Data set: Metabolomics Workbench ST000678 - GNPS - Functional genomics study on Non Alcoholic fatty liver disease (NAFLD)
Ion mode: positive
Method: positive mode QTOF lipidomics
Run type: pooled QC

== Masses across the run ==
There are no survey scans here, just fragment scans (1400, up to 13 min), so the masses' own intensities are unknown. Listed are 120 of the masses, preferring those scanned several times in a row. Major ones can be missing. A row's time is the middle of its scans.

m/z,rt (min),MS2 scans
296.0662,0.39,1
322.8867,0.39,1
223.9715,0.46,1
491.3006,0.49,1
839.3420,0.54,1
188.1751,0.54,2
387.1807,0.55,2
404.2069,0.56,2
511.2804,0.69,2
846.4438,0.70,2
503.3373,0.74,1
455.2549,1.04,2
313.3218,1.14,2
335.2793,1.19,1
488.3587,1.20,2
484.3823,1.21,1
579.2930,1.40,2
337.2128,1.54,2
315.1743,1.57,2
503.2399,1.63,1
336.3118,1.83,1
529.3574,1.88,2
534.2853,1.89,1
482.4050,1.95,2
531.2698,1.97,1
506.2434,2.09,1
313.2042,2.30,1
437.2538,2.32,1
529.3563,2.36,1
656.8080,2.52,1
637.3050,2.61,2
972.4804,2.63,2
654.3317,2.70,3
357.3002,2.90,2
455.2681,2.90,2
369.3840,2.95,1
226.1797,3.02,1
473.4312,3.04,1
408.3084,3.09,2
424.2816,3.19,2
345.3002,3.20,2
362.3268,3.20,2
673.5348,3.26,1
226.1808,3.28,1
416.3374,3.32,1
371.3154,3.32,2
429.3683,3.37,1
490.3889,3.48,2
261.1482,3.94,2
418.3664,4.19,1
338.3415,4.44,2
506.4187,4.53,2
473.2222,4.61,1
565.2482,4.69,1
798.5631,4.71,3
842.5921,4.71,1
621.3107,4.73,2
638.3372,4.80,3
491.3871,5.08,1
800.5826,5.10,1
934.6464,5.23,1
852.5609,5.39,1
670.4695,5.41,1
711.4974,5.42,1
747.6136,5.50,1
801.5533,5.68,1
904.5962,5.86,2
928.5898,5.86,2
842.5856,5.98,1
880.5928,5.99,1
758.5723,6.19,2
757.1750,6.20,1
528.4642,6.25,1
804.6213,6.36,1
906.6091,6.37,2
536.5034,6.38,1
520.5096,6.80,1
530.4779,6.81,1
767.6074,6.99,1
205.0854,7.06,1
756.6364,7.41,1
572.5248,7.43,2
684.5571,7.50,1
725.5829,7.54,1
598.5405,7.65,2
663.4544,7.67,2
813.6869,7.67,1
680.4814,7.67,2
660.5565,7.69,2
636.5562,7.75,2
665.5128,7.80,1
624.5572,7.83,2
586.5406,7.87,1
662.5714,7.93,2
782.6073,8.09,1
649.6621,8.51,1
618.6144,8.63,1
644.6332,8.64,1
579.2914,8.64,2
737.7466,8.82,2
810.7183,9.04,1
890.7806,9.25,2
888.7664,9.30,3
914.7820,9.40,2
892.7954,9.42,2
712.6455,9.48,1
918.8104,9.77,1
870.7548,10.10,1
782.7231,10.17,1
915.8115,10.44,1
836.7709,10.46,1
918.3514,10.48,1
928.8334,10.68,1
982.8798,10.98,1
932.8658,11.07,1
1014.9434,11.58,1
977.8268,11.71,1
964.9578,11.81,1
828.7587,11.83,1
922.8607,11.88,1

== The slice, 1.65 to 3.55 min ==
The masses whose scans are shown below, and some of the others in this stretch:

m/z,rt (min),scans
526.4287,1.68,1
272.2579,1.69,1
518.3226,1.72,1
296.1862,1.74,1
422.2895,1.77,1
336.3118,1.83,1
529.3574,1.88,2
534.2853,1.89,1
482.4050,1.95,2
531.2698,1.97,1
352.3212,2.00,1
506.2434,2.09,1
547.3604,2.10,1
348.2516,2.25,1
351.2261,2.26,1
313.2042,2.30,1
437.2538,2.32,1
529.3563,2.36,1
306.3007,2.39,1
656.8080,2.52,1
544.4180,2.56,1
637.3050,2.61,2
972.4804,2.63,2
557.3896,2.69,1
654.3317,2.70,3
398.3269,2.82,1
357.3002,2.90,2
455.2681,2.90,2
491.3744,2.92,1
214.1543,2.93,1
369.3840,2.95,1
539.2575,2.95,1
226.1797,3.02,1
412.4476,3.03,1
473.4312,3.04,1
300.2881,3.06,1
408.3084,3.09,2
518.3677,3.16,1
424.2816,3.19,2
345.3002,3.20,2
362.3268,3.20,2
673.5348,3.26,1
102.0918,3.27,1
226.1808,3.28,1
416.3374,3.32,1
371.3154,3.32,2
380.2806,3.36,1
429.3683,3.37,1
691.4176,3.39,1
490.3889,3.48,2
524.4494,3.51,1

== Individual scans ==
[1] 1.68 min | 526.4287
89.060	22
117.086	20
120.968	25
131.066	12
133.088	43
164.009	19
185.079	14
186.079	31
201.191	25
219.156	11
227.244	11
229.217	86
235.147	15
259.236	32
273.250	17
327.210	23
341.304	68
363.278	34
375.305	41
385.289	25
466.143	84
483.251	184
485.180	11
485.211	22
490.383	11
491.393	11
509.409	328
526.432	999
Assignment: Tentative composition C27H60NO8+. This scan alone may not settle the call.

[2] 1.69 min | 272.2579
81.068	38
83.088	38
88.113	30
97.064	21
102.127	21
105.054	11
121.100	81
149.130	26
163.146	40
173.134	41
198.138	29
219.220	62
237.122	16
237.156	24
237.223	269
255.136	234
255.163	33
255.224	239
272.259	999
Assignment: Tentative composition C16H34NO2+.

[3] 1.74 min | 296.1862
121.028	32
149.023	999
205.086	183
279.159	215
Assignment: Likely Dibutyl phthalate, CCCCOC(=O)c1ccccc1C(=O)OCCCC or a close isomer (C16H22O4, [M+NH4]+). Likely class: Benzene and substituted derivatives.
Fragment ions:
149.023 C8H5O3+
279.159 C16H23O4+ (NH3 lost)
Ranked candidates for C16H22O4 [M+NH4]+:
Dibutyl phthalate, CCCCOC(=O)c1ccccc1C(=O)OCCCC, p=45%
Diisobutyl phthalate, CC(C)COC(=O)c1ccccc1C(=O)OCC(C)C, p=3%
other, p=52%

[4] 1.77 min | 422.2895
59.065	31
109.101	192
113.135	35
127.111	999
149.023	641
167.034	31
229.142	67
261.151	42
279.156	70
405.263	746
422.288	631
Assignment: Ion C24H40NO5+, likely [M+NH4]+ of C24H36O5; structure open.
Fragment ions:
109.101 C8H13+
127.111 C8H15O+
149.023 C8H5O3+
229.142 C12H21O4+
405.263 C24H37O5+ (NH3 lost)
422.288 C24H40NO5+ (precursor)

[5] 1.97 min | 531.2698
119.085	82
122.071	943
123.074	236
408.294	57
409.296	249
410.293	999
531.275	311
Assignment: Tentative composition C24H45NaO9P+. This ion alone may not settle the call.
Fragment ions:
119.085 C9H11+
531.275 C24H45NaO9P+ (precursor)

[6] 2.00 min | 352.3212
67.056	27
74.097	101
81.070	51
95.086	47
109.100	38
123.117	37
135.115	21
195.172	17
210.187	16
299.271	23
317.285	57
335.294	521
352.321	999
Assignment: Composition C22H42NO2+; not identified further.
Fragment ions:
74.097 C4H12N+
81.070 C6H9+
95.086 C7H11+
123.117 C9H15+
317.285 C22H37O+ (H2O + NH3 lost)
335.294 C22H39O2+ (NH3 lost)
352.321 C22H42NO2+ (precursor)

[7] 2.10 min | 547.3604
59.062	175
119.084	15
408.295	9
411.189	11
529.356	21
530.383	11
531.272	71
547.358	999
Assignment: Tentative composition C27H56KO8+. This ion alone may not settle the call.

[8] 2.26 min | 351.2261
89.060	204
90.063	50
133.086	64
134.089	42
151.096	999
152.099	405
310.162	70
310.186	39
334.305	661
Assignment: Low-mass fragments fit 133.086 C6H13O3+, 89.060 C4H9O2+. Often a marker: 89.060 (polyethylene glycol unit); isomers are possible. Formula: undetermined. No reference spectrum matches.

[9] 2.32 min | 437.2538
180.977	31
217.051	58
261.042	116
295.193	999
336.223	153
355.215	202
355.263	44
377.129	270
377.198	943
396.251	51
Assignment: Tentative composition C25H33N4O3+.
Fragment ions:
377.198 C22H25N4O2+ (C3H8O lost)

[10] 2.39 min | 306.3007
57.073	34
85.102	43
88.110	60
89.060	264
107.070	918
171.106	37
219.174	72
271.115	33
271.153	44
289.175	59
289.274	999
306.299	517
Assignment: Ion C17H40NO3+, likely [M+NH4]+ of C17H36O3; structure open.
Fragment ions:
85.102 C6H13+
107.070 C4H11O3+
289.274 C17H37O3+ (NH3 lost)
306.299 C17H40NO3+ (precursor)
Ranked candidates for C17H36O3 [M+NH4]+:
2-(2-tridecoxyethoxy)ethanol, CCCCCCCCCCCCCOCCOCCO, p=44%
2-[2-(11-methyldodecoxy)ethoxy]ethanol, CC(C)CCCCCCCCCCOCCOCCO, p=3%
other, p=53%

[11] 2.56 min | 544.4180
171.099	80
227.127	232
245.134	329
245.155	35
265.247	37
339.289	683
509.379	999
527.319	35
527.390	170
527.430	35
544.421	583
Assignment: Neutral losses: NH3 to 527.390, H2O + NH3 to 509.379. Formula: undetermined. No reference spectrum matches.

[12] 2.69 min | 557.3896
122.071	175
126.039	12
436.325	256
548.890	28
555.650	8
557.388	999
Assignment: Ion C32H53N4O2S+, likely [M]+ of C32H53N4O2S; structure open.
Fragment ions:
122.071 C6H8N3+
436.325 C26H46NO2S+
557.388 C32H53N4O2S+ (precursor)
Ranked candidates for C32H53N4O2S [M]+:
CCCCCCCCC=CCCCCCCCCCC(=O)OCCc1sc[n+](Cc2cnc(C)nc2N)c1C (in silico), p=12%
CCCCCCCCC=CCCCCCCCCCC(=O)Nc1nc(C)ncc1C[n+]1csc(CCO)c1C (in silico), p=8%
other, p=80%

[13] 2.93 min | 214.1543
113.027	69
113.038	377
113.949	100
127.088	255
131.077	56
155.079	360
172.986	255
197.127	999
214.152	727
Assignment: Neutral losses: NH3 to 197.127. Formula: undetermined. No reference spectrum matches.

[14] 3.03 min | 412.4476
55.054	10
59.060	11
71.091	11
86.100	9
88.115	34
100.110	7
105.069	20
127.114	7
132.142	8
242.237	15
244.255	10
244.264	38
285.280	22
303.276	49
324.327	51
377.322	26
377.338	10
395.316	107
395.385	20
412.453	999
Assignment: Low-mass fragments fit 59.060 C2H7N2+, 55.054 C4H7+. Formula: undetermined. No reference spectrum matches.

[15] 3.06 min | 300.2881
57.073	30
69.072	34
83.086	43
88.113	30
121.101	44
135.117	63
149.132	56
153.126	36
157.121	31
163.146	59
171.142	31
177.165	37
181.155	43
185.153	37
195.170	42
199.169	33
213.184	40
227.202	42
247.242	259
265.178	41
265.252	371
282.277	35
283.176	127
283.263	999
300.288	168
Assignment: Composition C18H38NO2+; not identified further.
Fragment ions:
83.086 C6H11+
121.101 C9H13+
135.117 C10H15+
149.132 C11H17+
213.184 C13H25O2+ (C5H13N lost)
227.202 C14H27O2+ (C4H11N lost)
247.242 C18H31+ (2 H2O + NH3 lost)
265.252 C18H33O+ (H2O + NH3 lost)
283.263 C18H35O2+ (NH3 lost)
300.288 C18H38NO2+ (precursor)

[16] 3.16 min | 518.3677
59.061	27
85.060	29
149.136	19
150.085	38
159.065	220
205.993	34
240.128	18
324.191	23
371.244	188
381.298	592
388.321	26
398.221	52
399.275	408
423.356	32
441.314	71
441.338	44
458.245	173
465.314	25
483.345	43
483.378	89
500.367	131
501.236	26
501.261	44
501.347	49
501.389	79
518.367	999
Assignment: Formula candidates: C27H52NO8+, score 0.21. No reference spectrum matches.

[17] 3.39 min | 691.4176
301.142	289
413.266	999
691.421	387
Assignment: Composition C40H60NaO8+; not identified further.
Fragment ions:
301.142 C16H22NaO4+
413.266 C24H38NaO4+
691.421 C40H60NaO8+ (precursor)

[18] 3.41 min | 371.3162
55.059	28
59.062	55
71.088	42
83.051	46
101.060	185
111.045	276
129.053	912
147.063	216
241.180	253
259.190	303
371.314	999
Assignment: [M+H]+, C22H42O4, CCCCC(CC)COC(=O)CCCCC(=O)OCC(CC)CCCC, Di(2-ethylhexyl) adipate [level 2].
Fragment ions:
101.060 C5H9O2+
111.045 C6H7O2+
241.180 C14H25O3+ from *C(=O)CCCCC(=O)OCC(CC)CCCC
259.190 C14H27O4+ from *OC(=O)CCCCC(=O)OCC(CC)CCCC
371.314 C22H43O4+ (precursor)

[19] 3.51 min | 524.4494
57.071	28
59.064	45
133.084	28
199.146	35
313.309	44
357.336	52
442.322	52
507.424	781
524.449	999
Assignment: Neutral losses: NH3 to 507.424. Formula candidates: C32H62NO2S+, score 0.62. Under C32H62NO2S+: peaks explained: 507.424 C32H59O2S+, 313.309 C20H41O2+. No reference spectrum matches.

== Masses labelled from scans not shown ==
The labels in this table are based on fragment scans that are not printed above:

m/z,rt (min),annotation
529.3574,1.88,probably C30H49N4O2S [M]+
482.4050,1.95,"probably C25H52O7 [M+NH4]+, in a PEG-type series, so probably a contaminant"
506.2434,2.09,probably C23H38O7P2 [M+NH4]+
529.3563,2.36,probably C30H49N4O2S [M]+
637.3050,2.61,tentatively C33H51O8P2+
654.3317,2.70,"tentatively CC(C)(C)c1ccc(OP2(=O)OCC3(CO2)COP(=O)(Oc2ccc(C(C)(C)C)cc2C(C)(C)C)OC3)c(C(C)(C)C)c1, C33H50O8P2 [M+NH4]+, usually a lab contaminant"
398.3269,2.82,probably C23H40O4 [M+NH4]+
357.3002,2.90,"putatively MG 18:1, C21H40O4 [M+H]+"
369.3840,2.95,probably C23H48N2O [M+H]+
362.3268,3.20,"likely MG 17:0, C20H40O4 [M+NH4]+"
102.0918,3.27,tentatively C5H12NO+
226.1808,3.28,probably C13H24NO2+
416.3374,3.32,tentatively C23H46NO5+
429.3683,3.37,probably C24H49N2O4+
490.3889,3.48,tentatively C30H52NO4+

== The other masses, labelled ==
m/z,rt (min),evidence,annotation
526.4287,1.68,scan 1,tentatively C27H60NO8+
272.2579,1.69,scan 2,tentatively C16H34NO2+
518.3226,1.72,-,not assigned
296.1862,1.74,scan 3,"likely Dibutyl phthalate or an isomer, C16H22O4 [M+NH4]+, usually a lab contaminant"
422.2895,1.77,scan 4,probably C24H36O5 [M+NH4]+
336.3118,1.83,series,"probably an ethoxylated polymer, one of a series with steps of C2H4O"
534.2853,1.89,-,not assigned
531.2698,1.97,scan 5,tentatively C24H45NaO9P+
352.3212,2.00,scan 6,C22H42NO2+
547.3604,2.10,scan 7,tentatively C27H56KO8+
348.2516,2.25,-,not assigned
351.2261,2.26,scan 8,not assigned
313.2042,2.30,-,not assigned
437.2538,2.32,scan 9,tentatively C25H33N4O3+
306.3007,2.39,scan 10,"probably C17H36O3 [M+NH4]+, in a PEG-type series, so probably a contaminant"
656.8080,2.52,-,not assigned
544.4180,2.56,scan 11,not assigned
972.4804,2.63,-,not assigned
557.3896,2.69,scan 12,probably C32H53N4O2S [M]+
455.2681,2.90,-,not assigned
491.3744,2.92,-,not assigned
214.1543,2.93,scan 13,not assigned
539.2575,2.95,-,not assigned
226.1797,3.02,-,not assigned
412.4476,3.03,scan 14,not assigned
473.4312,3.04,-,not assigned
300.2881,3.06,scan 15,C18H38NO2+
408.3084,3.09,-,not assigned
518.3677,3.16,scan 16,not assigned
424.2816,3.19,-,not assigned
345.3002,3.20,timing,probably [M+H]+ of the molecule that gives 362.3268 (likely MG 17:0)
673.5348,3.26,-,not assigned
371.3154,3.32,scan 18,"putatively Di(2-ethylhexyl) adipate, C22H42O4 [M+H]+, usually a lab contaminant"
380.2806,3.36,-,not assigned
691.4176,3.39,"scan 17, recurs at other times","C40H60NaO8+ (perhaps background, or a peak's tail)"
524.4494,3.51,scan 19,not assigned

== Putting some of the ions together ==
- At 3.20 min, 2 masses probably come from one molecule, likely MG 17:0 (C20H40O4): 362.3268 [M+NH4]+ and 345.3002 [M+H]+.